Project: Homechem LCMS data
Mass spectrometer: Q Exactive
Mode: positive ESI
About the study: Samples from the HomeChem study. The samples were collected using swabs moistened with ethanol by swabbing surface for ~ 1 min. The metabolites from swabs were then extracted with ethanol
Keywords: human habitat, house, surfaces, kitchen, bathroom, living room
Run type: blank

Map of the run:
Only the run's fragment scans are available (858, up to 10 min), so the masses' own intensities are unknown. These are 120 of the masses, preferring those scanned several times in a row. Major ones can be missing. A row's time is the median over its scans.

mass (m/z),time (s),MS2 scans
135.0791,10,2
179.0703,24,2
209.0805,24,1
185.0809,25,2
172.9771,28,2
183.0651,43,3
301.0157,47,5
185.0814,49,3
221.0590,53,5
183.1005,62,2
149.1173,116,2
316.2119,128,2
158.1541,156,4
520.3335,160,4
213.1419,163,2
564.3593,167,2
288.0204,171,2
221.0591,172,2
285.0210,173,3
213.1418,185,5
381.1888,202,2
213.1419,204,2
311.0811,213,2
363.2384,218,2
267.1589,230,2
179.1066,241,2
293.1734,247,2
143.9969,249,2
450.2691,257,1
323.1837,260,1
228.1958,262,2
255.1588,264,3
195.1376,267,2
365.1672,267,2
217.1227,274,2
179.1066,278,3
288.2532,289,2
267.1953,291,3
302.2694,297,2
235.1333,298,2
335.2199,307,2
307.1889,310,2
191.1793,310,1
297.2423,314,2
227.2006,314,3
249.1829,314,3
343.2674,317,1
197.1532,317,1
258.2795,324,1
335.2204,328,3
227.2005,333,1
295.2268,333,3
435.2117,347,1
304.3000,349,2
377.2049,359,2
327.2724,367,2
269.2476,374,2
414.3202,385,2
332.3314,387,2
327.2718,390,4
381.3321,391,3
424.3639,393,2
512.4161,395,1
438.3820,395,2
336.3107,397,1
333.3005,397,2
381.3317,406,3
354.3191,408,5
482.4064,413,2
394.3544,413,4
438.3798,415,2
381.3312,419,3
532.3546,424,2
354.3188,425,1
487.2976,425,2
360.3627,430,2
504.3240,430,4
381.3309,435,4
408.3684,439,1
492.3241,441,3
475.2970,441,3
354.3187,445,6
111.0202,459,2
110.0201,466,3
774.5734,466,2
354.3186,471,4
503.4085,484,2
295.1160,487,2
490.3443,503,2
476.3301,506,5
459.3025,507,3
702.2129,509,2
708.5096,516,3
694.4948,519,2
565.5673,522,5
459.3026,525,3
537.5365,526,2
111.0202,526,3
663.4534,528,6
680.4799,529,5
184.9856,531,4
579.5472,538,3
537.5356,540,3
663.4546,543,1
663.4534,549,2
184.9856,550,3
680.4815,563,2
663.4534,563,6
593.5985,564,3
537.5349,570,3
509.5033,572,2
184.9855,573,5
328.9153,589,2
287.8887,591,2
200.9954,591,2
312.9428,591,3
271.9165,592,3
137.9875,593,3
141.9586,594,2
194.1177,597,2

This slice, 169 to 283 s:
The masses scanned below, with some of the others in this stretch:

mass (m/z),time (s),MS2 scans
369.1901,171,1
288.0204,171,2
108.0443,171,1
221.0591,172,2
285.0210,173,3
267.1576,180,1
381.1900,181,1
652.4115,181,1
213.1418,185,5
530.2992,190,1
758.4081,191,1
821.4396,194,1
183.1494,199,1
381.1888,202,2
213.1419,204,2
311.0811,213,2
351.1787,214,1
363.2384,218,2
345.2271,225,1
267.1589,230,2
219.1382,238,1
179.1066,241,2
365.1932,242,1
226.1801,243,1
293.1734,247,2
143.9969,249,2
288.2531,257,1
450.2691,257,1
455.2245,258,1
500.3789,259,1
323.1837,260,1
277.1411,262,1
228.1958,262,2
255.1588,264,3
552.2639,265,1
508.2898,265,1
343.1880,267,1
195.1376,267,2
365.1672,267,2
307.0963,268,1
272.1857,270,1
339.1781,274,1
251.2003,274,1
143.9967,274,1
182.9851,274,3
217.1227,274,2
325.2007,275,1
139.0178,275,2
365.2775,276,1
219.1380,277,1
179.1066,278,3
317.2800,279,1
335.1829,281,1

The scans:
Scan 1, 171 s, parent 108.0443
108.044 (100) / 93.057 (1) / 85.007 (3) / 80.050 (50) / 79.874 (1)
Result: The ion is C6H6NO+. May be an in-source fragment.
Peak assignments: 80.050: C5H6N+ loss of CO; 108.044: C6H6NO+ precursor

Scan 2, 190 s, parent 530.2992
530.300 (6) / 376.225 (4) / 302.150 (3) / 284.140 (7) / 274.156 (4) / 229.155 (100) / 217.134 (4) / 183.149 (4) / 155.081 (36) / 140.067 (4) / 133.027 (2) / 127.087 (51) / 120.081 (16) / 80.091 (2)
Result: C27H40N5O6+; most likely C27H39N5O6 as [M+H]+. No structure assigned. Likely class: Polypeptides.
Structure candidates for C27H39N5O6 [M+H]+, most likely first: CCC(C)C(NC(=O)C1CCCN1C(=O)C(Cc1ccccc1)NC(=O)C1CCCN1C(=O)CN)C(=O)O 0.49; CC(C)CC(NC(=O)C1CCCN1C(=O)C(Cc1ccccc1)NC(=O)C1CCCN1C(=O)CN)C(=O)O 0.21; not listed 0.30
Peak assignments: 120.081: C8H10N+; 127.087: C6H11N2O+; 155.081: C7H11N2O2+; 183.149: C10H19N2O+; 229.155: C11H21N2O3+; 274.156: C15H20N3O2+; 284.140: C16H18N3O2+; 530.300: C27H40N5O6+ precursor

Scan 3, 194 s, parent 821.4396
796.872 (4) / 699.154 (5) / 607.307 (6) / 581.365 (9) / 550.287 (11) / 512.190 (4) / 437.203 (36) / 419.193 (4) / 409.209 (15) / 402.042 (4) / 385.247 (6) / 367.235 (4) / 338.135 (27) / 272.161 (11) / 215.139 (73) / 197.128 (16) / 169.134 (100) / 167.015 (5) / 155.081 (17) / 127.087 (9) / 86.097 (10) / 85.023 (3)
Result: C38H61N8O12+; most likely C38H60N8O12 as [M+H]+. No structure assigned. Likely class: Polypeptides.
Structure candidates for C38H60N8O12 [M+H]+, most likely first: CC(C)CC(NC(=O)C(NC(=O)C1CCCN1C(=O)C(CCC(=O)O)NC(=O)C1CCC(=O)N1)C(C)C)C(=O)NCC(=O)N1CCCC1C(=O)NC(C(=O)O)C(C)C (in silico) 0.17; not listed 0.83
Peak assignments: 86.097: C5H12N+; 127.087: C6H11N2O+; 155.081: C7H11N2O2+; 169.134: C9H17N2O+; 197.128: C10H17N2O2+; 215.139: C10H19N2O3+

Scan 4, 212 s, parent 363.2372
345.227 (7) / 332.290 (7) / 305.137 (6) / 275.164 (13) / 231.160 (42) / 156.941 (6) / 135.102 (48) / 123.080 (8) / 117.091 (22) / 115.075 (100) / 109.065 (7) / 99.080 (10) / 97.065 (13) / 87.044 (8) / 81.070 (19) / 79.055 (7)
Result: C18H35O7+; most likely C18H34O7 as [M+H]+. No structure assigned.
Structure candidates for C18H34O7 [M+H]+, most likely first: CCC(CO)(COC(=O)CCCCCO)COC(=O)CCCCCO 0.41; not listed 0.59
Peak assignments: 79.055: C6H7+; 81.070: C6H9+; 87.044: C4H7O2+; 97.065: C6H9O+; 99.080: C6H11O+; 109.065: C7H9O+; 115.075: C6H11O2+; 117.091: C6H13O2+; 123.080: C8H11O+; 135.102: C6H15O3+; 231.160: C12H23O4+ loss of C6H12O3; 275.164: C17H23O3+; 345.227: C18H33O6+ loss of H2O

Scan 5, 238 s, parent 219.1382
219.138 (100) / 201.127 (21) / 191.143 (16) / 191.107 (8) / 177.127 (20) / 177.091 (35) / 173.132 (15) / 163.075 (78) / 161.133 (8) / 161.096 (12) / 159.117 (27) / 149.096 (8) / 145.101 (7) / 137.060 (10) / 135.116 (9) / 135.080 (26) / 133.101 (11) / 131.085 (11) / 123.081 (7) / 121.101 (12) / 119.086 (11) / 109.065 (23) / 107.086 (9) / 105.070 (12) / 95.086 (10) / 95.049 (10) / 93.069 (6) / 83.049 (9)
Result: The ion is C14H19O2+.
Peak assignments: 83.049: C5H7O+ loss of C9H12O; 93.069: C7H9+ loss of C7H10O2; 95.049: C6H7O+ loss of C8H12O; 95.086: C7H11+ loss of C7H8O2; 105.070: C8H9+ loss of C6H10O2; 107.086: C8H11+ loss of C6H8O2; 109.065: C7H9O+ loss of C7H10O; 119.086: C9H11+ loss of C5H8O2; 121.101: C9H13+ loss of C5H6O2; 123.081: C8H11O+ loss of C6H8O; 131.085: C10H11+ loss of C4H8O2; 133.101: C10H13+ loss of C4H6O2; 135.080: C9H11O+ loss of C5H8O; 137.060: C8H9O2+ loss of C6H10; 145.101: C11H13+ loss of C3H6O2; 149.096: C10H13O+ loss of C4H6O; 159.117: C12H15+ loss of C2H4O2; 161.096: C11H13O+ loss of C3H6O; 161.133: C12H17+ loss of C2H2O2; 163.075: C10H11O2+ loss of C4H8; 173.132: C13H17+ loss of CH2O2; 177.091: C11H13O2+ loss of C3H6; 177.127: C12H17O+ loss of C2H2O; 191.107: C12H15O2+ loss of C2H4; 191.143: C13H19O+ loss of CO; 201.127: C14H17O+ loss of H2O; 219.138: C14H19O2+ precursor

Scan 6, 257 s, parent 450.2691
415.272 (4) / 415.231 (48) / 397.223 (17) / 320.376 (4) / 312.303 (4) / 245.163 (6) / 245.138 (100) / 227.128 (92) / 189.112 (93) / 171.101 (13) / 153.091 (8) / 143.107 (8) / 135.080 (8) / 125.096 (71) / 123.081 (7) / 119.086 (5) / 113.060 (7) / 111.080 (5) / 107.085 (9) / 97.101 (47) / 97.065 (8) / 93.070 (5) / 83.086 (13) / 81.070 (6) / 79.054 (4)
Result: Best ion formula, uncertain: C21H40NO9+.
Peak assignments: 81.070: C6H9+; 83.086: C6H11+; 93.070: C7H9+; 97.065: C6H9O+; 97.101: C7H13+; 107.085: C8H11+; 111.080: C7H11O+; 113.060: C6H9O2+; 119.086: C9H11+; 123.081: C8H11O+; 125.096: C8H13O+; 135.080: C9H11O+; 143.107: C8H15O2+; 153.091: C9H13O2+; 171.101: C9H15O3+; 189.112: C9H17O4+; 227.128: C12H19O4+; 245.138: C12H21O5+; 397.223: C21H33O7+ loss of 2 H2O + NH3; 415.231: C21H35O8+ loss of H2O + NH3

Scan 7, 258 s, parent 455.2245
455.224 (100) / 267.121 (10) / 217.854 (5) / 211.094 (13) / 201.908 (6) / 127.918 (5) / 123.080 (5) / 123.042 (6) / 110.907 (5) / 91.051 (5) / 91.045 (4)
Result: Best ion formula, uncertain: C21H36NaO9+.
Peak assignments: 123.042: C5H8NaO2+; 123.080: C8H11O+; 211.094: C9H16NaO4+; 455.224: C21H36NaO9+ precursor

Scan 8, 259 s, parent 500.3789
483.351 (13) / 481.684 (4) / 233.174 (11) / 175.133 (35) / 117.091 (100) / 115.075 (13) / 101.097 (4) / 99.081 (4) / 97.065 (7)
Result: [M+NH4]+ of C24H50O9, probably PPG (8), CC(O)COC(C)COC(C)COC(C)COC(C)COC(C)COC(C)COC(C)CO. Likely class: Organooxygen compounds.
Structure candidates for C24H50O9 [M+NH4]+, most likely first: PPG (8), CC(O)COC(C)COC(C)COC(C)COC(C)COC(C)COC(C)COC(C)CO 0.77; OCCCOCCCOCCCOCCCOCCCOCCCOCCCOCCCO 0.05; CC(O)COC(C)COC(C)COC(C)COCC(C)OCC(C)OCC(C)OCC(C)O 0.04; not listed 0.14
Peak assignments: 97.065: C6H9O+; 101.097: C6H13O+; 115.075: C6H11O2+; 117.091: C6H13O2+; 175.133: C9H19O3+; 233.174: C12H25O4+; 483.351: C24H51O9+ loss of NH3

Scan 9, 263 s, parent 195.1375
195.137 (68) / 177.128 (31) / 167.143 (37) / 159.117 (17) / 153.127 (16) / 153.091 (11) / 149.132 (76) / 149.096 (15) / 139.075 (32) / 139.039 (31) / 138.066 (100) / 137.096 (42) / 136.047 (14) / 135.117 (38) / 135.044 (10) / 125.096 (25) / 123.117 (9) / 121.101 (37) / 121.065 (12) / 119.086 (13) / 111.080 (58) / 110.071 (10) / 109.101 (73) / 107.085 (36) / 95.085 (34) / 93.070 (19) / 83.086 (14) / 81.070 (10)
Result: The ion is C12H19O2+.
Peak assignments: 81.070: C6H9+ loss of C6H10O2; 83.086: C6H11+ loss of C6H8O2; 93.070: C7H9+ loss of C5H10O2; 95.085: C7H11+ loss of C5H8O2; 107.085: C8H11+ loss of C4H8O2; 109.101: C8H13+ loss of C4H6O2; 111.080: C7H11O+ loss of C5H8O; 119.086: C9H11+ loss of C3H8O2; 121.065: C8H9O+ loss of C4H10O; 121.101: C9H13+ loss of C3H6O2; 123.117: C9H15+ loss of C3H4O2; 125.096: C8H13O+ loss of C4H6O; 135.117: C10H15+ loss of C2H4O2; 137.096: C9H13O+ loss of C3H6O; 139.075: C8H11O2+ loss of C4H8; 149.096: C10H13O+ loss of C2H6O; 149.132: C11H17+ loss of CH2O2; 153.091: C9H13O2+ loss of C3H6; 153.127: C10H17O+ loss of C2H2O; 159.117: C12H15+ loss of 2 H2O; 167.143: C11H19O+ loss of CO; 177.128: C12H17O+ loss of H2O; 195.137: C12H19O2+ precursor

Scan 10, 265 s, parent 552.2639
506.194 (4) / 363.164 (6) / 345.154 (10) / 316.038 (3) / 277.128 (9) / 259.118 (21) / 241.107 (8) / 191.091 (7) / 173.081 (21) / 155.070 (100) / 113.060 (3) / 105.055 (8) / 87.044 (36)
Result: [M+NH4]+ of C24H38O13, probably CC(O)CC(=O)OC(C)CC(=O)OC(C)CC(=O)OC(C)CC(=O)OC(C)CC(=O)OC(C)CC(=O)O. Likely class: Carboxylic acids and derivatives.
Structure candidates for C24H38O13 [M+NH4]+, most likely first: CC(O)CC(=O)OC(C)CC(=O)OC(C)CC(=O)OC(C)CC(=O)OC(C)CC(=O)OC(C)CC(=O)O 0.76; not listed 0.24
Peak assignments: 87.044: C4H7O2+; 105.055: C4H9O3+; 155.070: C8H11O3+; 173.081: C8H13O4+; 191.091: C8H15O5+; 241.107: C12H17O5+; 259.118: C12H19O6+; 277.128: C12H21O7+; 345.154: C16H25O8+; 363.164: C16H27O9+ loss of C8H15NO4

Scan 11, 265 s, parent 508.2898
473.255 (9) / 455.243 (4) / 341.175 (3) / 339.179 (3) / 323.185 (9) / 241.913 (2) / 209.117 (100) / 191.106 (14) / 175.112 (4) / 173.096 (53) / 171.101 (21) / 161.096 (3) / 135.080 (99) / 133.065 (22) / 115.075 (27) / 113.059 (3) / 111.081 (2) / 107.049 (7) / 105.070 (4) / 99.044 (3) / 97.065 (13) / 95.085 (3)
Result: C27H42NO8+; most likely C27H38O8 as [M+NH4]+. No structure assigned. Likely class: Benzene and substituted derivatives.
Peak assignments: 97.065: C6H9O+; 105.070: C8H9+; 107.049: C7H7O+; 115.075: C6H11O2+; 133.065: C9H9O+; 135.080: C9H11O+; 171.101: C9H15O3+; 173.096: C12H13O+; 175.112: C12H15O+; 191.106: C12H15O2+; 209.117: C12H17O3+; 323.185: C18H27O5+ loss of C9H15NO3; 473.255: C27H37O7+ loss of H2O + NH3

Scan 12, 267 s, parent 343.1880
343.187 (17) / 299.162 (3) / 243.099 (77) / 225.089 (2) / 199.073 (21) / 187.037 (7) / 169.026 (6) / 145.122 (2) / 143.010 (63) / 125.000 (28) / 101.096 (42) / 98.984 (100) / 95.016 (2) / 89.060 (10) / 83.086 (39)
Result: Tentatively bis(2-butoxyethyl) 2-hydroxyethyl phosphate, CCCCOCCOP(=O)(OCCO)OCCOCCCC (C14H31O7P, [M+H]+). Likely class: Organic phosphoric acids and derivatives.
Structure candidates for C14H31O7P [M+H]+, most likely first: bis(2-butoxyethyl) 2-hydroxyethyl phosphate, CCCCOCCOP(=O)(OCCO)OCCOCCCC 0.63; CCCCOCCOCCOP(=O)(O)OCCOCCCC (in silico) 0.05; not listed 0.32
Peak assignments: 83.086: C6H11+; 89.060: C4H9O2+; 98.984: H4O4P+; 101.096: C6H13O+; 125.000: C2H6O4P+; 143.010: C2H8O5P+; 169.026: C4H10O5P+ loss of C10H22O2; 187.037: C4H12O6P+ loss of C10H20O; 199.073: C6H16O5P+ loss of C8H16O2; 243.099: C8H20O6P+ loss of C6H12O; 343.187: C14H32O7P+ precursor

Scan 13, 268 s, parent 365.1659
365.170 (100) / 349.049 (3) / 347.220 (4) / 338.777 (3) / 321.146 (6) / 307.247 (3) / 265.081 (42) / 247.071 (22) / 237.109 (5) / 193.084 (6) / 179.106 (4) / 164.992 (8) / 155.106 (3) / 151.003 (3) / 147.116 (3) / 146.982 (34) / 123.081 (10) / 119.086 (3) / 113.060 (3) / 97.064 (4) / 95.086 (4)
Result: By mass alone: 147.116 C11H15+, 123.081 C8H11O+, 119.086 C9H11+, 113.060 C6H9O2+, 95.086 C7H11+.

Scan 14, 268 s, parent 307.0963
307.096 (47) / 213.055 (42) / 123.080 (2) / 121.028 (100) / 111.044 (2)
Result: C19H15O4+; most likely C19H14O4 as [M+H]+. No structure assigned. Likely class: Benzene and substituted derivatives.
Structure candidates for C19H14O4 [M+H]+, most likely first: O=C(c1ccc(O)cc1)c1ccc(O)cc1-c1ccc(O)cc1 0.11; [4-(4-hydroxyphenoxy)phenyl]-(4-hydroxyphenyl)methanone, O=C(c1ccc(O)cc1)c1ccc(Oc2ccc(O)cc2)cc1 0.04; O=C(c1ccc(O)cc1)c1ccc(O)c(-c2ccc(O)cc2)c1 0.03; not listed 0.82
Peak assignments: 121.028: C7H5O2+ loss of C12H10O2; 213.055: C13H9O3+ loss of C6H6O; 307.096: C19H15O4+ precursor

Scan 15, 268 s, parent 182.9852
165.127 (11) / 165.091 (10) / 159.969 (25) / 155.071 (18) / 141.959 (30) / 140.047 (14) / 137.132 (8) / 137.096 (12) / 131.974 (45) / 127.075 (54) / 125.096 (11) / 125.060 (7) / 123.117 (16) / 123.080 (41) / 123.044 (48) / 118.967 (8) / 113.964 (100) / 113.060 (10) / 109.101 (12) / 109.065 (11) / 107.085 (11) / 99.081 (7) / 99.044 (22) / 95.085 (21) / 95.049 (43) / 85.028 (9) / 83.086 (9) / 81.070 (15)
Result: Probably not a sample metabolite as such: iron adduct ion, FeC5H7N2O2+. A better scan would help confirm this.

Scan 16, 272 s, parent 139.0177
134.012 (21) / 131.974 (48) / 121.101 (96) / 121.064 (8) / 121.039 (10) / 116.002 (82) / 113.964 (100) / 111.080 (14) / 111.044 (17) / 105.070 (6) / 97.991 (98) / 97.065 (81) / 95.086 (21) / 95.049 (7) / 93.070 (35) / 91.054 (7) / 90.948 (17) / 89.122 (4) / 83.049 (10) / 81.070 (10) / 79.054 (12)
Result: Reads as inorganic or metal-containing ion. A better scan would help confirm this.

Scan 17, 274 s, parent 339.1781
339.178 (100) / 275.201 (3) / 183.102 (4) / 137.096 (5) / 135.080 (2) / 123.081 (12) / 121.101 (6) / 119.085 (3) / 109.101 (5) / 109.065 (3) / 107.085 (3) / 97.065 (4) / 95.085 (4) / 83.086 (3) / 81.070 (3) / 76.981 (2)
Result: Best ion formula, uncertain: C16H28NaO6+. This ion alone may not settle the call.
Peak assignments: 81.070: C6H9+; 83.086: C6H11+; 95.085: C7H11+; 97.065: C6H9O+; 107.085: C8H11+; 109.065: C7H9O+; 109.101: C8H13+; 119.085: C9H11+; 121.101: C9H13+; 123.081: C8H11O+; 135.080: C9H11O+; 137.096: C9H13O+; 183.102: C10H15O3+ loss of C6H13NaO3; 339.178: C16H28NaO6+ precursor

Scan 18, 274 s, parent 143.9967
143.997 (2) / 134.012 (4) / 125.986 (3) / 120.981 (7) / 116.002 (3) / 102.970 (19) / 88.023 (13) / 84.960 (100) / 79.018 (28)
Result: Probably not a sample metabolite as such: calcium adduct ion, CaC3H6NO3+.

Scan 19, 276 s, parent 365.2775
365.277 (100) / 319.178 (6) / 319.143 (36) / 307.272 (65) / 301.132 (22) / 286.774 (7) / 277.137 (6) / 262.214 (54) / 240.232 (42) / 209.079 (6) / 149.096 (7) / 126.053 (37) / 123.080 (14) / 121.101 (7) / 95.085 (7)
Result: Likely Lauramidopropyl betaine, CCCCCCCCCCCC(=O)NCCC[N+](C)(C)CC(=O)[O-] or a close isomer (C19H38N2O3, [M+Na]+). Likely class: Carboxylic acids and derivatives.
Peak assignments: 95.085: C7H11+; 121.101: C9H13+; 123.080: C8H11O+; 126.053: C4H9NNaO2+; 149.096: C10H13O+; 240.232: C15H30NO+ loss of C4H8NNaO2; 262.214: C15H29NNaO+ loss of C4H9NO2; 307.272: C17H36N2NaO+ loss of C2H2O2; 365.277: C19H38N2NaO3+ precursor

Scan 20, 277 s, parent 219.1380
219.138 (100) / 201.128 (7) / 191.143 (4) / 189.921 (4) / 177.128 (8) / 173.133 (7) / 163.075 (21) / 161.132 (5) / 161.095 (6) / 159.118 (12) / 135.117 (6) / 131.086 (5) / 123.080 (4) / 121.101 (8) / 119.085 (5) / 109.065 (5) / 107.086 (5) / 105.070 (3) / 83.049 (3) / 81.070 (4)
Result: The ion is C14H19O2+.
Peak assignments: 81.070: C6H9+ loss of C8H10O2; 83.049: C5H7O+ loss of C9H12O; 105.070: C8H9+ loss of C6H10O2; 107.086: C8H11+ loss of C6H8O2; 109.065: C7H9O+ loss of C7H10O; 119.085: C9H11+ loss of C5H8O2; 121.101: C9H13+ loss of C5H6O2; 123.080: C8H11O+ loss of C6H8O; 131.086: C10H11+ loss of C4H8O2; 135.117: C10H15+ loss of C4H4O2; 159.118: C12H15+ loss of C2H4O2; 161.095: C11H13O+ loss of C3H6O; 161.132: C12H17+ loss of C2H2O2; 163.075: C10H11O2+ loss of C4H8; 173.133: C13H17+ loss of CH2O2; 177.128: C12H17O+ loss of C2H2O; 191.143: C13H19O+ loss of CO; 201.128: C14H17O+ loss of H2O; 219.138: C14H19O2+ precursor

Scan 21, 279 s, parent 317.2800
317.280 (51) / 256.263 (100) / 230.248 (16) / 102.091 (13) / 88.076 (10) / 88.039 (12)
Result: The ion is C17H37N2O3+.
Structure candidates for C17H36N2O3 [M+H]+, most likely first: CCCCCCCCCCCCN(CCO)CCOC(N)=O (in silico) 0.11; not listed 0.89
Peak assignments: 88.039: C3H6NO2+; 88.076: C4H10NO+; 102.091: C5H12NO+; 230.248: C14H32NO+ loss of C3H5NO2; 256.263: C16H34NO+ loss of CH3NO2; 317.280: C17H37N2O3+ precursor

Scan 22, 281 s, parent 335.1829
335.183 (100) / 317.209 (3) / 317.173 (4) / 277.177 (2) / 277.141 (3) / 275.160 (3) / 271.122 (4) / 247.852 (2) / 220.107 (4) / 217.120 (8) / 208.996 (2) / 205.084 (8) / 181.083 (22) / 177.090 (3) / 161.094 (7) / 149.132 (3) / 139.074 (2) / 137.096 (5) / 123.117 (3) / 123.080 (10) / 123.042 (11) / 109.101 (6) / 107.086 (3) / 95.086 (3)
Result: C17H28NaO5+; most likely C17H28O5 as [M+Na]+. No structure assigned.
Peak assignments: 95.086: C7H11+; 107.086: C8H11+; 109.101: C8H13+; 123.042: C5H8NaO2+; 123.080: C8H11O+; 123.117: C9H15+; 137.096: C9H13O+ loss of C8H15NaO4; 149.132: C11H17+ loss of C6H11NaO5; 161.094: C9H14NaO+ loss of C8H14O4; 181.083: C8H14NaO3+ loss of C9H14O2; 205.084: C10H14NaO3+ loss of C7H14O2; 217.120: C12H18NaO2+ loss of C5H10O3; 277.141: C14H22NaO4+ loss of C3H6O; 277.177: C15H26NaO3+ loss of C2H2O2; 317.173: C17H26NaO4+ loss of H2O; 335.183: C17H28NaO5+ precursor

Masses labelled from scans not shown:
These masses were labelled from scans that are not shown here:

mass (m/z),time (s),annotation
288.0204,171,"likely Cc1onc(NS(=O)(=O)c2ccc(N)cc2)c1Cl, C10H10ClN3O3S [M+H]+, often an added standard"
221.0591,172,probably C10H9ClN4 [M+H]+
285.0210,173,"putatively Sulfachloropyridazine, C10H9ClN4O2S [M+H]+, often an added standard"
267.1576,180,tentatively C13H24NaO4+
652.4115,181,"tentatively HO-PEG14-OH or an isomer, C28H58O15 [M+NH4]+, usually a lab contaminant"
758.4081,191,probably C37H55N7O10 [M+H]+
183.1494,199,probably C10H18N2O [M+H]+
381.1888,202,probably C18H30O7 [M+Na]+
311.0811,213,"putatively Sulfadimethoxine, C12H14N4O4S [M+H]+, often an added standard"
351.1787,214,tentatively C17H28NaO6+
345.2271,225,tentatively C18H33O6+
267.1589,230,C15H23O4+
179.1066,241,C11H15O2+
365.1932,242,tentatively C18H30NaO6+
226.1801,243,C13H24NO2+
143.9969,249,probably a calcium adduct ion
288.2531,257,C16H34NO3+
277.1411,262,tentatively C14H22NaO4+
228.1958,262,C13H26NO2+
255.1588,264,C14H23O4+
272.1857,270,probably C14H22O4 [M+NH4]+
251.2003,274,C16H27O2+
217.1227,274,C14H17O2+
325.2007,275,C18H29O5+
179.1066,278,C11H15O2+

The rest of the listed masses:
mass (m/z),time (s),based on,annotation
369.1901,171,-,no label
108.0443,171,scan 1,C6H6NO+
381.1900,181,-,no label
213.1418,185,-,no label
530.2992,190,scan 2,probably C27H39N5O6 [M+H]+
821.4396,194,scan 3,probably C38H60N8O12 [M+H]+
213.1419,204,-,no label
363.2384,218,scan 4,probably C18H34O7 [M+H]+
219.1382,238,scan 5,C14H19O2+
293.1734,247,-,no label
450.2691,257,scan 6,tentatively C21H40NO9+
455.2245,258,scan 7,tentatively C21H36NaO9+
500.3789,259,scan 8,"likely PPG (8), C24H50O9 [M+NH4]+, usually a lab contaminant"
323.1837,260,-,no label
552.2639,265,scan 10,"likely CC(O)CC(=O)OC(C)CC(=O)OC(C)CC(=O)OC(C)CC(=O)OC(C)CC(=O)OC(C)CC(=O)O, C24H38O13 [M+NH4]+, usually a lab contaminant"
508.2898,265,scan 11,probably C27H38O8 [M+NH4]+
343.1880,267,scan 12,"tentatively bis(2-butoxyethyl) 2-hydroxyethyl phosphate, C14H31O7P [M+H]+, usually a lab contaminant"
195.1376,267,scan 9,C12H19O2+
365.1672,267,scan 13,no label
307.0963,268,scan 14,probably C19H14O4 [M+H]+
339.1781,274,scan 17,tentatively C16H28NaO6+
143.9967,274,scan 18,probably a calcium adduct ion
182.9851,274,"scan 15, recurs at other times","probably an iron adduct ion (perhaps background, or a peak's tail)"
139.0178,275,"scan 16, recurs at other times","probably an inorganic or metal-containing ion (perhaps background, or a peak's tail)"
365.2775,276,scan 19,"likely Lauramidopropyl betaine or an isomer, C19H38N2O3 [M+Na]+, usually a lab contaminant"
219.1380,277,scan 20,C14H19O2+
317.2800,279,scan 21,C17H37N2O3+
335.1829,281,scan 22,probably C17H28O5 [M+Na]+